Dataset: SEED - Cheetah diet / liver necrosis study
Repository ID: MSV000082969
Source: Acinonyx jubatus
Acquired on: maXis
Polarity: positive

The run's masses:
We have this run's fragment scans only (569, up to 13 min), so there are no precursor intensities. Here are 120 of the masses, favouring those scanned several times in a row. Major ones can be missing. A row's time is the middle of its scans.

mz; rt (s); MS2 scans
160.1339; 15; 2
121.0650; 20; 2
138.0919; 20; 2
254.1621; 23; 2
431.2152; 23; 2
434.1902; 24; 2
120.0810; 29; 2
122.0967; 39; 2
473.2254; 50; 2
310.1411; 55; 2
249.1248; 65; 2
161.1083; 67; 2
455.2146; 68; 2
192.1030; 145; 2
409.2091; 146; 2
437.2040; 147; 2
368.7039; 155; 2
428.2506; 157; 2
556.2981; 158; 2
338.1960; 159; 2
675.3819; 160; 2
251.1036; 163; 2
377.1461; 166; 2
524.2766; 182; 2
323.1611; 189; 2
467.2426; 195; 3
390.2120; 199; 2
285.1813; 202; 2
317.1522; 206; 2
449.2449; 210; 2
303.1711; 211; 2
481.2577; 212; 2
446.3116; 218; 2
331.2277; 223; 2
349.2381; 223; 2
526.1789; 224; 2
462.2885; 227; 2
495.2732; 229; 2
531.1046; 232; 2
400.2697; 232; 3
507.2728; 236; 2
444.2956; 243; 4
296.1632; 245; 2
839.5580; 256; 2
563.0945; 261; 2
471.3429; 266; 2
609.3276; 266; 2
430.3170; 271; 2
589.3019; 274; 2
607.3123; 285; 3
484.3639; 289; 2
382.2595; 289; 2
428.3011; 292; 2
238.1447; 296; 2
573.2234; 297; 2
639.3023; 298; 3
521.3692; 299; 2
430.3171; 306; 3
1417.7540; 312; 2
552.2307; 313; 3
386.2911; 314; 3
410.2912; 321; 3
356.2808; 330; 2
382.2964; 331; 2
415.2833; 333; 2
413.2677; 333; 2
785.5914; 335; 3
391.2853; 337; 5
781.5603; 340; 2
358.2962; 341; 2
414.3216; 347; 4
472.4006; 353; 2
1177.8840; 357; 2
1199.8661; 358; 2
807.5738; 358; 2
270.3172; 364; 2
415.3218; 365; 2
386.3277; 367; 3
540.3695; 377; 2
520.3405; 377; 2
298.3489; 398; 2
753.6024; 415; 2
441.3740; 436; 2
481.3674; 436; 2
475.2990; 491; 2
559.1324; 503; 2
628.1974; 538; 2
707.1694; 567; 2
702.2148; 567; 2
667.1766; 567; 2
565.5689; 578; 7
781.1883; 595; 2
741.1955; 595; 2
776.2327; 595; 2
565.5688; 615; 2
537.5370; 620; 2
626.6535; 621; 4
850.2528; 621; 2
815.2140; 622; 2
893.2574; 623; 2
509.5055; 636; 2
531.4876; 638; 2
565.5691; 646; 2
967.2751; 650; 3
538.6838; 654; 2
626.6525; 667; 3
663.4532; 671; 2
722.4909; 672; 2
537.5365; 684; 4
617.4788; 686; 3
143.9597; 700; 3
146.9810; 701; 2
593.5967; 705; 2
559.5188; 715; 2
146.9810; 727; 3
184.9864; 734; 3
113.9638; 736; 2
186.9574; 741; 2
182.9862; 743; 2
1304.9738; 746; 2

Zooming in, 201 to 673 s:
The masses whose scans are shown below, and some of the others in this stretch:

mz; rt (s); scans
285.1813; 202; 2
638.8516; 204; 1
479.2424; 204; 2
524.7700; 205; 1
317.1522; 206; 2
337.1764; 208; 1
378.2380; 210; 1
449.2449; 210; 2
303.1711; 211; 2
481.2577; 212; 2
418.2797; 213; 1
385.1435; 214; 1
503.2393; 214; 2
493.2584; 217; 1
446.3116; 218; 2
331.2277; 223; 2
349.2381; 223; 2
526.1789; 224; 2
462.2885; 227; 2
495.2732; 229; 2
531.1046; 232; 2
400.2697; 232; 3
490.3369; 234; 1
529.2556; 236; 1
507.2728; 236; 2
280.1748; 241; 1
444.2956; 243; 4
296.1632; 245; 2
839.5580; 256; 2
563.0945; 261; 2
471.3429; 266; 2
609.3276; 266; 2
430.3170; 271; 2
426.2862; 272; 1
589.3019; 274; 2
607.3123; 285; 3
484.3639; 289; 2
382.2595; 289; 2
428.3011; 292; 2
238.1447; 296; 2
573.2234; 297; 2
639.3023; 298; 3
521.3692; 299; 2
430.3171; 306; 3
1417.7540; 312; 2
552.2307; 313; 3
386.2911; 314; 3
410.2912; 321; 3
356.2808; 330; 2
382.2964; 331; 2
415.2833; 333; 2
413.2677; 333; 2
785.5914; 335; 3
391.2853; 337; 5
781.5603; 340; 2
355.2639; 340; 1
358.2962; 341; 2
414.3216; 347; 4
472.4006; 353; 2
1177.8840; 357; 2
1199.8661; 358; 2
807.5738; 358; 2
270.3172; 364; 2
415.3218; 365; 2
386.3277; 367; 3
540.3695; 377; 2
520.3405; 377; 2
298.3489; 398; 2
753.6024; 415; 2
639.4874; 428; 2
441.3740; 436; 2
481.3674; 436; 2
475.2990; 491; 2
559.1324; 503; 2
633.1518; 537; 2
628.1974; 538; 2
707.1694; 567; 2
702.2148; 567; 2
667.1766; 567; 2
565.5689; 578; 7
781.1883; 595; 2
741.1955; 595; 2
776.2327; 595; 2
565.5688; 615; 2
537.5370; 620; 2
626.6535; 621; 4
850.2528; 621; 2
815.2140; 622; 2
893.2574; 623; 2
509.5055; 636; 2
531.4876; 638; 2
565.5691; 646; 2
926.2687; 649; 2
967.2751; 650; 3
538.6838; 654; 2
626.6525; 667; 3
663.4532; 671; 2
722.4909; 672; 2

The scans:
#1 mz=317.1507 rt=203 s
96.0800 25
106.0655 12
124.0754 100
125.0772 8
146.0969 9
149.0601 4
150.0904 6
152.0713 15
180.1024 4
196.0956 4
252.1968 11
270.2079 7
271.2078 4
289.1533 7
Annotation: Likely formula C17H20N2O4 ([M+H]+, ion C17H21N2O4+). (p = 0.89).
Peaks:
  96.0800 C6H10N+
  106.0655 C7H8N+
  124.0754 C7H10NO+
  146.0969 C10H12N+
  150.0904 C9H12NO+
  152.0713 C8H10NO2+
  180.1024 C10H14NO2+
  289.1533 C16H21N2O3+

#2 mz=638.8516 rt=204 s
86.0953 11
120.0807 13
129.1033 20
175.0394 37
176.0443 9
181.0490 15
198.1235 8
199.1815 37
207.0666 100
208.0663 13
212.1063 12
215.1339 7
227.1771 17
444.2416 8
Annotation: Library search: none. Formula: undetermined. Small ions: 129.1033 C6H13N2O+, 120.0807 C8H10N+.

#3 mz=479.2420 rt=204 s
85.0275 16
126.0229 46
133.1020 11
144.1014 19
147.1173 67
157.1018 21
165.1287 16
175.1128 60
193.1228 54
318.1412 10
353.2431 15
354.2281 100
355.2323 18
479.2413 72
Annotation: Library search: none. Formula: undetermined. Small ions: 165.1287 C11H17O+, 157.1018 C12H13+, 147.1173 C11H15+, 133.1020 C10H13+.

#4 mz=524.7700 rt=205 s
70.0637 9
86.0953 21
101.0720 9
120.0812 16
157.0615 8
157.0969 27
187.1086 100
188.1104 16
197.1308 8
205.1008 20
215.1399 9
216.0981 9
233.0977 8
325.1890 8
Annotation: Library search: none. Formula: undetermined. Small ions: 120.0812 C8H10N+, 101.0720 C4H9N2O+. Often a marker: 120.0812 (phenylalanine immonium); isomers are possible.

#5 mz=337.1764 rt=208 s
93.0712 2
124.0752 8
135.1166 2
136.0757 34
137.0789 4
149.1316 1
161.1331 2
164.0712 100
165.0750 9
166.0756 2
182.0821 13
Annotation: Ion formula probably C17H25N2O5+. (p = 0.54).
Peaks:
  124.0752 C7H10NO+
  136.0757 C8H10NO+
  164.0712 C9H10NO2+
  182.0821 C9H12NO3+

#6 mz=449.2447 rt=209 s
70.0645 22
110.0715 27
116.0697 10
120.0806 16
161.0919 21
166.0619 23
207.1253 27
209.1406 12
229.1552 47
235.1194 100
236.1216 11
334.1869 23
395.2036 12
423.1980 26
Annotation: Likely magnesium adduct ion: MgC17H37N4O8+. (p = 0.81)

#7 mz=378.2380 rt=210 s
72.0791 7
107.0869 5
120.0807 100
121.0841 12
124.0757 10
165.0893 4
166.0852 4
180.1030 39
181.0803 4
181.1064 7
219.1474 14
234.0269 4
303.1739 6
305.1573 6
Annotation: Likely formula C20H31N3O4 ([M+H]+, ion C20H32N3O4+). This scan alone may not settle the call. (p = 0.85).
Candidates for C20H31N3O4 [M+H]+, with the chance of each:
  Val-Leu-Phe, CC(C)CC(NC(=O)C(N)C(C)C)C(=O)NC(Cc1ccccc1)C(=O)O: 15%
  Val-Ile-Phe, CCC(C)C(NC(=O)C(N)C(C)C)C(=O)NC(Cc1ccccc1)C(=O)O: 6%
  not listed: 79%
Peaks:
  107.0869 C8H11+
  120.0807 C8H10N+
  124.0757 C7H10NO+
  180.1030 C10H14NO2+

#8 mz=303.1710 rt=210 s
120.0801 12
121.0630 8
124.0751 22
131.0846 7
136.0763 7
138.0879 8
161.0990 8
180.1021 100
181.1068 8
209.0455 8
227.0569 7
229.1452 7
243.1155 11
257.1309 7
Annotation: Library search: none. Candidate ion formulas, none certain: C17H23N2O3+ 0.39.

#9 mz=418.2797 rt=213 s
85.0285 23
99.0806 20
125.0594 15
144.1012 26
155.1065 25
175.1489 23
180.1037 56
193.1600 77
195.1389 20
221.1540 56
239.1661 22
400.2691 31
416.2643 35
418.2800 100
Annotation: Likely formula C21H39NO7 ([M+H]+, ion C21H40NO7+). (p = 0.77).
Peaks:
  85.0285 C4H5O2+
  99.0806 C6H11O+
  125.0594 C7H9O2+
  144.1012 C7H14NO2+
  155.1065 C9H15O2+
  175.1489 C13H19+
  180.1037 C10H14NO2+
  193.1600 C13H21O+
  195.1389 C12H19O2+
  221.1540 C14H21O2+
  239.1661 C14H23O3+
  400.2691 C21H38NO6+
  418.2800 C21H40NO7+ precursor

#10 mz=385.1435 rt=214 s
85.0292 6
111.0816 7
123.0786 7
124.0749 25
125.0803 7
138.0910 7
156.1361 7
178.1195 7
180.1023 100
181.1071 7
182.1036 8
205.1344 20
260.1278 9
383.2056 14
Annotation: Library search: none. Formula: undetermined. Small ions: 111.0816 C7H11O+, 85.0292 C4H5O2+.

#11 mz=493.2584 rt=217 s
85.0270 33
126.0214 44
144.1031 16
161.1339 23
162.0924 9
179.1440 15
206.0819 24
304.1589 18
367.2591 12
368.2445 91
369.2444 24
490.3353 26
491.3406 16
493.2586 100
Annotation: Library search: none. Formula: undetermined. Small ions: 161.1339 C12H17+, 144.1031 C7H14NO2+.

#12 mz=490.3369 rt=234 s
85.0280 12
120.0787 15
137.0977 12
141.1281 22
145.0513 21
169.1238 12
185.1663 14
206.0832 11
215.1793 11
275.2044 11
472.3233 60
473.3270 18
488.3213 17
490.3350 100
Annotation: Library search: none. Formula: undetermined. Small ions: 169.1238 C10H17O2+.

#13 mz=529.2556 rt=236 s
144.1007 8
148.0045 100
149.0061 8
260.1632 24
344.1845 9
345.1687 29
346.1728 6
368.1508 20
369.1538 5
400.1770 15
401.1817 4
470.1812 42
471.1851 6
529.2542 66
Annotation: Ion formula probably C23H42N2NaO8S+. (p = 0.65).
Peaks:
  368.1508 C16H27NNaO5S+
  470.1812 C20H33NNaO8S+
  529.2542 C23H42N2NaO8S+ precursor

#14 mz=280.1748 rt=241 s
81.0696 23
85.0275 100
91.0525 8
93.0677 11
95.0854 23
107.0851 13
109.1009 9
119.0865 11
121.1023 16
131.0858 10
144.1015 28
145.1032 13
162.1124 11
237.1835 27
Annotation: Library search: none. Candidate ion formulas, none certain: C12H26NO6+ 0.16. Small ions: 131.0858 C10H11+, 121.1023 C9H13+, 119.0865 C9H11+, 95.0854 C7H11+, 81.0696 C6H9+.

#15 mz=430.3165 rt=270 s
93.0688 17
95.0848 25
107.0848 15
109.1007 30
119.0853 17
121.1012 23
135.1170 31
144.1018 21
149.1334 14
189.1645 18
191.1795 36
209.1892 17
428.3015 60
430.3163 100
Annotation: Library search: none. Candidate ion formulas, none certain: C23H44NO6+ 0.63. Under C23H44NO6+: fragment formulas: 209.1892 C14H25O+, 191.1795 C14H23+, 189.1645 C14H21+, 149.1334 C11H17+, 144.1018 C7H14NO2+, 135.1170 C10H15+, 121.1012 C9H13+, 119.0853 C9H11+, 109.1007 C8H13+, 107.0848 C8H11+, 95.0848 C7H11+, 93.0688 C7H9+.

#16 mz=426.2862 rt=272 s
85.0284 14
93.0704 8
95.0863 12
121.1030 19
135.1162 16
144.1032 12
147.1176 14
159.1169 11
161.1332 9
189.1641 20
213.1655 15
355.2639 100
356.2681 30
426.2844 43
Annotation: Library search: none. Formula: undetermined. Small ions: 161.1332 C12H17+, 159.1169 C12H15+, 147.1176 C11H15+, 144.1032 C7H14NO2+, 95.0863 C7H11+, 93.0704 C7H9+, 85.0284 C4H5O2+.

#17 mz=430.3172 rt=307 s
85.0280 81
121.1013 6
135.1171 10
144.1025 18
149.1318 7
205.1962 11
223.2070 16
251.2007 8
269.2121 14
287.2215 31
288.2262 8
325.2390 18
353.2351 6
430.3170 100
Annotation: Lipid: CAR 16:1;O2 (C23H43NO6, [M+H]+).
Peaks:
  85.0280 C4H5O2+
  121.1013 C9H13+
  135.1171 C10H15+
  144.1025 C7H14NO2+
  149.1318 C11H17+
  205.1962 C15H25+
  223.2070 C15H27O+
  251.2007 C16H27O2+
  269.2121 C16H29O3+
  287.2215 C16H31O4+
  325.2390 C19H33O4+
  353.2351 C20H33O5+
  430.3170 C23H44NO6+ precursor

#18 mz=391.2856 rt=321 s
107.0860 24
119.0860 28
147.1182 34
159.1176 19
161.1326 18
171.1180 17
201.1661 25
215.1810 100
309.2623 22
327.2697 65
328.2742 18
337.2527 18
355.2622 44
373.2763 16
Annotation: C24H38O4, seen as [M+H]+. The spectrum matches 12-Ketolithocholic acid, CC(CCC(=O)O)C1CCC2C3CCC4CC(O)CCC4(C)C3CC(=O)C12C (MSI level 2).
Peaks:
  107.0860 C8H11+
  119.0860 C9H11+
  147.1182 C11H15+
  159.1176 C12H15+
  161.1326 C12H17+
  171.1180 C13H15+
  215.1810 C16H23+
  327.2697 C23H35O+
  337.2527 C24H33O+
  355.2622 C24H35O2+
  373.2763 C24H37O3+

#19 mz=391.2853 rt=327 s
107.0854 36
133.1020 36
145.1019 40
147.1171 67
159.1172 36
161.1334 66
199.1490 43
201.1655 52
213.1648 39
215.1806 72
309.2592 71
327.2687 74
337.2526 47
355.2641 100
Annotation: [M+H]+ of 12-Ketolithocholic acid (C24H38O4); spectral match. CC(CCC(=O)O)C1CCC2C3CCC4CC(O)CCC4(C)C3CC(=O)C12C.
Peaks:
  107.0854 C8H11+
  133.1020 C10H13+
  145.1019 C11H13+
  147.1171 C11H15+
  159.1172 C12H15+
  161.1334 C12H17+
  199.1490 C15H19+
  201.1655 C15H21+
  213.1648 C16H21+
  215.1806 C16H23+
  309.2592 C23H33+
  327.2687 C23H35O+
  337.2526 C24H33O+
  355.2641 C24H35O2+

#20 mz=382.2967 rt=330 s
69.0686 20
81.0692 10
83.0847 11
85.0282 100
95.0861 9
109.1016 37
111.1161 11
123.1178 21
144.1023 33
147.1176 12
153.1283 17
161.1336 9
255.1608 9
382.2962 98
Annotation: Composition C22H40NO4+; not identified further. (p = 1.00).
Peaks:
  81.0692 C6H9+
  83.0847 C6H11+
  85.0282 C4H5O2+
  95.0861 C7H11+
  109.1016 C8H13+
  111.1161 C8H15+
  123.1178 C9H15+
  144.1023 C7H14NO2+
  147.1176 C11H15+
  153.1283 C10H17O+
  161.1336 C12H17+
  255.1608 C14H23O4+
  382.2962 C22H40NO4+ precursor

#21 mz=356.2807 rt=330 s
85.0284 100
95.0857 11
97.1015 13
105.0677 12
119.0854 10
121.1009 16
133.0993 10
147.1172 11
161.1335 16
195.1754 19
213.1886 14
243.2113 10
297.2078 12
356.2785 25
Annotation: Composition C20H38NO4+; not identified further. (p = 0.98).
Peaks:
  85.0284 C4H5O2+
  95.0857 C7H11+
  97.1015 C7H13+
  119.0854 C9H11+
  121.1009 C9H13+
  147.1172 C11H15+
  161.1335 C12H17+
  195.1754 C13H23O+
  243.2113 C18H27+
  297.2078 C17H29O4+
  356.2785 C20H38NO4+ precursor

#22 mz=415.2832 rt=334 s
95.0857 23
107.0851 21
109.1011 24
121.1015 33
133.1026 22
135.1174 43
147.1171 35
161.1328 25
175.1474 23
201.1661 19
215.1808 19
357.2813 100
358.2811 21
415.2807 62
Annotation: Tentative: ChenoDeoxyCholic acid (C24H40O4, [M+Na]+), CC(CCC(=O)O)C1CCC2C3C(O)CC4CC(O)CCC4(C)C3CCC12C, or a close isomer. Alternative with the same formula: CC(CCC(=O)O)C1CCC2C3CCC4C(O)C(O)CCC4(C)C3CCC12C.
Peaks:
  95.0857 C7H11+
  107.0851 C8H11+
  109.1011 C8H13+
  121.1015 C9H13+
  133.1026 C10H13+
  135.1174 C10H15+
  147.1171 C11H15+
  161.1328 C12H17+
  215.1808 C16H23+
  357.2813 C24H37O2+
  415.2807 C24H40NaO4+ precursor

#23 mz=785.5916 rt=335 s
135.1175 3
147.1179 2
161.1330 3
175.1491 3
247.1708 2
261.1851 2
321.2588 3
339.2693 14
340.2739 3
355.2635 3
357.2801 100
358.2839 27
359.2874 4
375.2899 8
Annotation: Appears at about the same time as scan 22, and the two masses fit one molecule, C24H40O4, as [M+Na]+ there and [2M+H]+ here. The ion is then C48H81O8+.
Peaks:
  339.2693 C24H35O+
  357.2801 C24H37O2+
  375.2899 C24H39O3+

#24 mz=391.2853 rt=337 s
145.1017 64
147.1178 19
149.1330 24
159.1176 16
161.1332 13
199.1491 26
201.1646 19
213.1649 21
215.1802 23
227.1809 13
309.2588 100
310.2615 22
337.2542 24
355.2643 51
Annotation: Level 2: 12-Ketolithocholic acid | C24H38O4 | [M+H]+ | CC(CCC(=O)O)C1CCC2C3CCC4CC(O)CCC4(C)C3CC(=O)C12C.
Peaks:
  145.1017 C11H13+
  147.1178 C11H15+
  149.1330 C11H17+
  159.1176 C12H15+
  161.1332 C12H17+
  199.1491 C15H19+
  201.1646 C15H21+
  213.1649 C16H21+
  215.1802 C16H23+
  227.1809 C17H23+
  309.2588 C23H33+
  337.2542 C24H33O+
  355.2643 C24H35O2+

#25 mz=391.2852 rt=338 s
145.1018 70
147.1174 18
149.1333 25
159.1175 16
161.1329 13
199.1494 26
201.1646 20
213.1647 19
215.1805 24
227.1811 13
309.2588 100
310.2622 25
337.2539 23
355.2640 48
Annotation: C24H38O4, seen as [M+H]+. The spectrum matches 12-Ketolithocholic acid, CC(CCC(=O)O)C1CCC2C3CCC4CC(O)CCC4(C)C3CC(=O)C12C (MSI level 2).
Peaks:
  145.1018 C11H13+
  147.1174 C11H15+
  149.1333 C11H17+
  159.1175 C12H15+
  161.1329 C12H17+
  199.1494 C15H19+
  201.1646 C15H21+
  213.1647 C16H21+
  215.1805 C16H23+
  227.1811 C17H23+
  309.2588 C23H33+
  337.2539 C24H33O+
  355.2640 C24H35O2+

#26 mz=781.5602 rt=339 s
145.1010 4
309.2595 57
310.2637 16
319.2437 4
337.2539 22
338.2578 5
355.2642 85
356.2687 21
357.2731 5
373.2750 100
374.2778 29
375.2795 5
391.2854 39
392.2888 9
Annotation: This mass peaks at the same time as that of scan 18, and the two masses fit one molecule, C24H38O4, as [M+H]+ there and [2M+H]+ here. So this ion is probably C48H77O8+.
Peaks:
  145.1010 C11H13+
  309.2595 C23H33+
  337.2539 C24H33O+
  355.2642 C24H35O2+
  373.2750 C24H37O3+
  391.2854 C24H39O4+

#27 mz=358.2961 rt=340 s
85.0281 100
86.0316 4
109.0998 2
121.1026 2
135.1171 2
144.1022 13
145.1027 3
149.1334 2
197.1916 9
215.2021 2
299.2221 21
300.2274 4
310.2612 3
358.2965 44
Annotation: Fragments are those of a acylcarnitine. Mass fits CAR 13:0, C20H39NO4, as [M+H]+.
Peaks:
  85.0281 C4H5O2+
  144.1022 C7H14NO2+
  197.1916 C13H25O+
  299.2221 C17H31O4+
  358.2965 C20H40NO4+ precursor

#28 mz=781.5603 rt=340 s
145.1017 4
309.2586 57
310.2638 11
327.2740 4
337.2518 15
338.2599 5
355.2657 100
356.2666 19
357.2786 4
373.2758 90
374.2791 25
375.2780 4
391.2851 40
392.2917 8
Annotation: This mass peaks at the same time as that of scan 18, and the two masses fit one molecule, C24H38O4, as [M+H]+ there and [2M+H]+ here. The ion is then C48H77O8+.
Peaks:
  309.2586 C23H33+
  337.2518 C24H33O+
  355.2657 C24H35O2+
  357.2786 C24H37O2+
  373.2758 C24H37O3+
  391.2851 C24H39O4+

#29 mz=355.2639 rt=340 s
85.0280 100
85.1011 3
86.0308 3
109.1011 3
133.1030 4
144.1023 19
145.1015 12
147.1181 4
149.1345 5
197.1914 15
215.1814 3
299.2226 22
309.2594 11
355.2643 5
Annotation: Level 4: C24H35O2+.
Peaks:
  85.0280 C4H5O2+
  145.1015 C11H13+
  197.1914 C13H25O+
  309.2594 C23H33+
  355.2643 C24H35O2+ precursor

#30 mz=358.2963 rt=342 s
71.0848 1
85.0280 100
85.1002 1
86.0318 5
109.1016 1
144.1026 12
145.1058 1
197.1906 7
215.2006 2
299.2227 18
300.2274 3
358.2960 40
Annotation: [M+H]+ of CAR 13:0, C20H39NO4 (rule-based lipid annotation).
Peaks:
  85.0280 C4H5O2+
  144.1026 C7H14NO2+
  197.1906 C13H25O+
  299.2227 C17H31O4+
  358.2960 C20H40NO4+ precursor

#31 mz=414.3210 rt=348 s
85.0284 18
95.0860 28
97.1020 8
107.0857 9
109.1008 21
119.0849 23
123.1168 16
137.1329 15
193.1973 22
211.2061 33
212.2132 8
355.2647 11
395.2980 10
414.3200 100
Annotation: Level 3: CAR 16:1;O | C23H43NO5 | [M+H]+.
Peaks:
  85.0284 C4H5O2+
  95.0860 C7H11+
  97.1020 C7H13+
  107.0857 C8H11+
  109.1008 C8H13+
  119.0849 C9H11+
  123.1168 C9H15+
  137.1329 C10H17+
  211.2061 C14H27O+
  414.3200 C23H44NO5+ precursor

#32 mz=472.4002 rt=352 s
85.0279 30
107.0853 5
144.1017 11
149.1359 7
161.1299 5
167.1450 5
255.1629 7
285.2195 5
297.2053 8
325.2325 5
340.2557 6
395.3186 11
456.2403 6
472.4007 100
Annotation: Lipid: CAR 20:0;O (C27H53NO5, [M+H]+).
Peaks:
  85.0279 C4H5O2+
  107.0853 C8H11+
  144.1017 C7H14NO2+
  395.3186 C24H43O4+
  472.4007 C27H54NO5+ precursor

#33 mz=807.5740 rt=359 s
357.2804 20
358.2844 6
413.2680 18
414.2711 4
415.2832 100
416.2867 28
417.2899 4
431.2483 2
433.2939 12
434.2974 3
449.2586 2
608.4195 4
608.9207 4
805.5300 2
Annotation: Composition C48H80NaO8+; not identified further. (p = 1.00). Likely class: Steroids and steroid derivatives.
Peaks:
  357.2804 C24H37O2+

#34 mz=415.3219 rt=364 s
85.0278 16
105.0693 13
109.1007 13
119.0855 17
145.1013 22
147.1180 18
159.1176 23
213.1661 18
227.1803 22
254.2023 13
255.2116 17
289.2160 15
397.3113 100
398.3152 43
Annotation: [M+H-2H2O]+, C27H46O5, CC(CCCC(C)C1CCC2C3C(O)CC4CC(O)CCC4(C)C3CC(O)C12C)C(=O)O, trihydroxycholestanoic acid [level 2].
Peaks:
  105.0693 C8H9+
  109.1007 C8H13+
  119.0855 C9H11+
  145.1013 C11H13+
  147.1180 C11H15+
  159.1176 C12H15+
  227.1803 C17H23+
  254.2023 C19H26+•
  255.2116 C19H27+
  289.2160 C19H29O2+
  397.3113 C27H41O2+

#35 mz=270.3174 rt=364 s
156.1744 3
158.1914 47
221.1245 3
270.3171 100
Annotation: Composition C18H40N+; not identified further. (p = 0.99). Likely class: Organonitrogen compounds.
Peaks:
  156.1744 C10H22N+
  158.1914 C10H24N+
  270.3171 C18H40N+ precursor

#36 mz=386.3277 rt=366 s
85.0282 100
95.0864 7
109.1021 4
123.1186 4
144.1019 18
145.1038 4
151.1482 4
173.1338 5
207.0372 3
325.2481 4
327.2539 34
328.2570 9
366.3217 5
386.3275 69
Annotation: Level 3: CAR 15:0 | C22H43NO4 | [M+H]+.
Peaks:
  85.0282 C4H5O2+
  95.0864 C7H11+
  144.1019 C7H14NO2+
  173.1338 C13H17+
  327.2539 C19H35O4+
  386.3275 C22H44NO4+ precursor

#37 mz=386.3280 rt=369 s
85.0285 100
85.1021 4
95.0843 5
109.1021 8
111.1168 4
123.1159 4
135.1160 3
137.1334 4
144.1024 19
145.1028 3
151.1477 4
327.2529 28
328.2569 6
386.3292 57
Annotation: acylcarnitine; CAR 15:0; C22H43NO4; [M+H]+. Branching and the place of the chain on the backbone are not determined.
Peaks:
  85.0285 C4H5O2+
  109.1021 C8H13+
  111.1168 C8H15+
  123.1159 C9H15+
  144.1024 C7H14NO2+
  327.2529 C19H35O4+
  386.3292 C22H44NO4+ precursor

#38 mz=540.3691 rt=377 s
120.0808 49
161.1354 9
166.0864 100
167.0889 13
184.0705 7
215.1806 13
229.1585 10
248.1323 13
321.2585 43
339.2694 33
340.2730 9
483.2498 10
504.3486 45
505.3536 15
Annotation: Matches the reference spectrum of Phe-DCA. Formula C33H49NO5, ion [M+H]+, structure CC(CCC(=O)NC(Cc1ccccc1)C(=O)O)C1CCC2C3CCC4CC(O)CCC4(C)C3CC(O)C12C. Could also be Phenylalanine conjugated chenodeoxycholic acid (CC(CCC(=O)NC(Cc1ccccc1)C(=O)O)C1CCC2C3C(O)CC4CC(O)CCC4(C)C3CCC12C).
Peaks:
  120.0808 C8H10N+
  166.0864 C9H12NO2+
  215.1806 C16H23+
  229.1585 C16H21O+
  321.2585 C24H33+
  339.2694 C24H35O+
  504.3486 C33H46NO3+

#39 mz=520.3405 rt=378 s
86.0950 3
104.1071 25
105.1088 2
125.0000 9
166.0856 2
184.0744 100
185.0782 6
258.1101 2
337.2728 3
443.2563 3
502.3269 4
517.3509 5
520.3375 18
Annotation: [M+H]+ of LPC 18:2, C26H50NO7P (rule-based lipid annotation).
Peaks:
  104.1071 C5H14NO+
  125.0000 C2H6O4P+
  184.0744 C5H15NO4P+
  502.3269 C26H49NO6P+
  520.3375 C26H51NO7P+ precursor

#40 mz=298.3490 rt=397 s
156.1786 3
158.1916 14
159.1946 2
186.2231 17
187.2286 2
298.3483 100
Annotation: Composition C20H44N+; not identified further. (p = 1.00).
Peaks:
  158.1916 C10H24N+
  186.2231 C12H28N+
  298.3483 C20H44N+ precursor

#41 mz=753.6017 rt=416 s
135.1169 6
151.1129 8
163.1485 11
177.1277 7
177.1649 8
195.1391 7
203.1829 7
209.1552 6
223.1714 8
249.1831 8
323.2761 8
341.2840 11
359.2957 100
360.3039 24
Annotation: Composition C48H81O6+; not identified further. (p = 1.00).
Peaks:
  135.1169 C10H15+
  151.1129 C10H15O+
  163.1485 C12H19+
  177.1277 C12H17O+
  177.1649 C13H21+
  195.1391 C12H19O2+
  209.1552 C13H21O2+
  223.1714 C14H23O2+
  323.2761 C24H35+
  341.2840 C24H37O+
  359.2957 C24H39O2+
  360.3039 C24H40O2+•

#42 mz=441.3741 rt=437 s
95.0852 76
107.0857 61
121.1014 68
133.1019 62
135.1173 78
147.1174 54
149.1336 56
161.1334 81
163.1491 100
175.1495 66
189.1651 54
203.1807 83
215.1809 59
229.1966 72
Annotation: Level 2: Soyaspongenol C | C30H48O2 | [M+H]+ | CC1(C)C=CC2(C)CCC3(C)C(=CCC4C5(C)CCC(O)C(C)(CO)C5CCC43C)C2C1.
Peaks:
  95.0852 C7H11+
  107.0857 C8H11+
  121.1014 C9H13+
  133.1019 C10H13+
  135.1173 C10H15+
  147.1174 C11H15+
  149.1336 C11H17+
  161.1334 C12H17+
  163.1491 C12H19+
  175.1495 C13H19+
  189.1651 C14H21+
  203.1807 C15H23+
  215.1809 C16H23+
  229.1966 C17H25+

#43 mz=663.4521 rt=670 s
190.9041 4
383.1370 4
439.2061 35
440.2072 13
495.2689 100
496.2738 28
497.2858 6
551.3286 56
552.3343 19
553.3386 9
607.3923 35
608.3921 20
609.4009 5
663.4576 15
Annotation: Level 2: Tris(2,4-di-tert-butylphenyl)phosphate | C42H63O4P | [M+H]+ | c1(C(C)(C)C)cc(C(C)(C)C)ccc1OP(=O)(Oc1ccc(C(C)(C)C)cc1C(C)(C)C)Oc1ccc(C(C)(C)C)cc1C(C)(C)C.
Peaks:
  439.2061 C26H32O4P+
  495.2689 C30H40O4P+
  551.3286 C34H48O4P+
  607.3923 C38H56O4P+
  663.4576 C42H64O4P+ precursor

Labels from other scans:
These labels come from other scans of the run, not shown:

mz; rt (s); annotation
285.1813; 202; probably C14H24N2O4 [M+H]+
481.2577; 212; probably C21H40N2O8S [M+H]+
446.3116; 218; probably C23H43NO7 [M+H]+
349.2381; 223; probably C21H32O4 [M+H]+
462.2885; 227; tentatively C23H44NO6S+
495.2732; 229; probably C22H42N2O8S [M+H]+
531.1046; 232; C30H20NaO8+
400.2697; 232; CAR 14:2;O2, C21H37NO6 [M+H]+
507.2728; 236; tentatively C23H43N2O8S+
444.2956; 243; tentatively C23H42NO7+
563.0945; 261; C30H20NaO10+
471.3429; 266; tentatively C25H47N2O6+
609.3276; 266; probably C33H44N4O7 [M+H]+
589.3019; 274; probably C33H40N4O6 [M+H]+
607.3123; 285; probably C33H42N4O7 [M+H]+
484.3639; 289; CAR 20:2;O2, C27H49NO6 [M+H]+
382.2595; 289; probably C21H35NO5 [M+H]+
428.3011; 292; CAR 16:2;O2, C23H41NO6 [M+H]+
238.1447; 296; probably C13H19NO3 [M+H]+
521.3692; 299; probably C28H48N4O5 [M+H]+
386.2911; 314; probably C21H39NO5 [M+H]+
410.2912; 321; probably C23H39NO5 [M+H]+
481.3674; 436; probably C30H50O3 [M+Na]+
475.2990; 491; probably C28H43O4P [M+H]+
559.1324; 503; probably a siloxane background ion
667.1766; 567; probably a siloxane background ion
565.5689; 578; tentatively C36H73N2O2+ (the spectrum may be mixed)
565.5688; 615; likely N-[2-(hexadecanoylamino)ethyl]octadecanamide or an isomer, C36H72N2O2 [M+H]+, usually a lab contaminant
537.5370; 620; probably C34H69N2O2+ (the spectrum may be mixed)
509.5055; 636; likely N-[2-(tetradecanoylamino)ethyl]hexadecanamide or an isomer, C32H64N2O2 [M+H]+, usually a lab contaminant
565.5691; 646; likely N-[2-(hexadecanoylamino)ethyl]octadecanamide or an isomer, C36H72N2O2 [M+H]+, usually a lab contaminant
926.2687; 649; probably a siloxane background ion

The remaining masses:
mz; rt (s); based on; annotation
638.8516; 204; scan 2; unknown
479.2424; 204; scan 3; unknown
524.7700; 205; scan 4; unknown
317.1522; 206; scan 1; probably C17H20N2O4 [M+H]+
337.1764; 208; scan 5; tentatively C17H25N2O5+
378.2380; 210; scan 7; probably C20H31N3O4 [M+H]+
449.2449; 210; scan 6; probably a magnesium adduct ion
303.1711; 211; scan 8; unknown
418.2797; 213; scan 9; probably C21H39NO7 [M+H]+
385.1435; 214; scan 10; unknown
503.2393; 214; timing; probably [M+Na]+ of the molecule that gives 481.2577 (C21H40N2O8S)
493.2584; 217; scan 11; unknown
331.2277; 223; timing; probably [M+H-H2O]+ of the molecule that gives 349.2381 (C21H32O4)
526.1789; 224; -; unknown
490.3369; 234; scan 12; unknown
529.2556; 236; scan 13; tentatively C23H42N2NaO8S+
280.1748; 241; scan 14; unknown
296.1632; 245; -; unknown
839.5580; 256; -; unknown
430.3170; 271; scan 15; unknown
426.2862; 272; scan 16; unknown
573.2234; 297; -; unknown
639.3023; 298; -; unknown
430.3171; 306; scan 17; CAR 16:1;O2, C23H43NO6 [M+H]+
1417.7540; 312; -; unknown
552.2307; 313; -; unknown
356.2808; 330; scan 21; C20H38NO4+
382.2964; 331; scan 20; C22H40NO4+
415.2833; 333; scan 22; tentatively ChenoDeoxyCholic acid or an isomer, C24H40O4 [M+Na]+
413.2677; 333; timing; probably [M+Na]+ of the molecule that gives 391.2853 (putatively 12-Ketolithocholic acid)
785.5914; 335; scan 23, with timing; probably [2M+H]+ of the molecule that gives 415.2833 (tentatively ChenoDeoxyCholic acid or an isomer)
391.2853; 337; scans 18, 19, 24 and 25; putatively 12-Ketolithocholic acid, C24H38O4 [M+H]+
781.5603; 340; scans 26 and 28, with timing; probably [2M+H]+ of the molecule that gives 391.2853 (putatively 12-Ketolithocholic acid)
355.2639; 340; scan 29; C24H35O2+
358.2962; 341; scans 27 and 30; CAR 13:0, C20H39NO4 [M+H]+
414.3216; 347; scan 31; CAR 16:1;O, C23H43NO5 [M+H]+
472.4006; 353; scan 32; CAR 20:0;O, C27H53NO5 [M+H]+
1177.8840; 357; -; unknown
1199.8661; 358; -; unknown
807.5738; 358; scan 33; C48H80NaO8+
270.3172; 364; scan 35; C18H40N+
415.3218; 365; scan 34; putatively trihydroxycholestanoic acid, C27H46O5 [M+H-2H2O]+
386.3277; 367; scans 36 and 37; CAR 15:0, C22H43NO4 [M+H]+
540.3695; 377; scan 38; putatively Phe-DCA or an isomer, C33H49NO5 [M+H]+
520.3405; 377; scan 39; LPC 18:2, C26H50NO7P [M+H]+
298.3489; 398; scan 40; C20H44N+
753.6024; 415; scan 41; C48H81O6+
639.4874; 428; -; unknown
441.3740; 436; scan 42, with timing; putatively Soyaspongenol C, C30H48O2 [M+H]+, though it may just be [M+H-H2O]+ of the molecule that gives 481.3674 (C30H50O3)
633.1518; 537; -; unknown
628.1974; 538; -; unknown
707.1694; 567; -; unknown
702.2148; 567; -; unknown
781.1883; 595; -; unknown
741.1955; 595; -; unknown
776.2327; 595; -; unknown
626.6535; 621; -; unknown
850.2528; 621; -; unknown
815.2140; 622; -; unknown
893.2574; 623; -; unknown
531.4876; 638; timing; probably [M+Na]+ of the molecule that gives 509.5055 (C32H64N2O2), usually a lab contaminant
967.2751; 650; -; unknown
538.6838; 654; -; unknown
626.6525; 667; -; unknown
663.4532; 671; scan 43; putatively Tris(2,4-di-tert-butylphenyl)phosphate, C42H63O4P [M+H]+, usually a lab contaminant
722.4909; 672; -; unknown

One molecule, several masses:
- At 212 s, 2 masses probably come from one molecule, C21H40N2O8S: 481.2577 [M+H]+ and 503.2393 [M+Na]+.
- At 223 s, 2 masses probably come from one molecule, C21H32O4: 349.2381 [M+H]+ and 331.2277 [M+H-H2O]+.
- At 333 s, 2 masses probably come from one molecule, tentatively ChenoDeoxyCholic acid or an isomer (C24H40O4): 415.2833 [M+Na]+ and 785.5914 [2M+H]+.
- At 337 s, 3 masses probably come from one molecule, putatively 12-Ketolithocholic acid (C24H38O4): 391.2853 [M+H]+, 413.2677 [M+Na]+ and 781.5603 [2M+H]+.
- At 636 s, 2 masses probably come from one molecule, likely N-[2-(tetradecanoylamino)ethyl]hexadecanamide or an isomer (C32H64N2O2), usually a lab contaminant: 509.5055 [M+H]+ and 531.4876 [M+Na]+.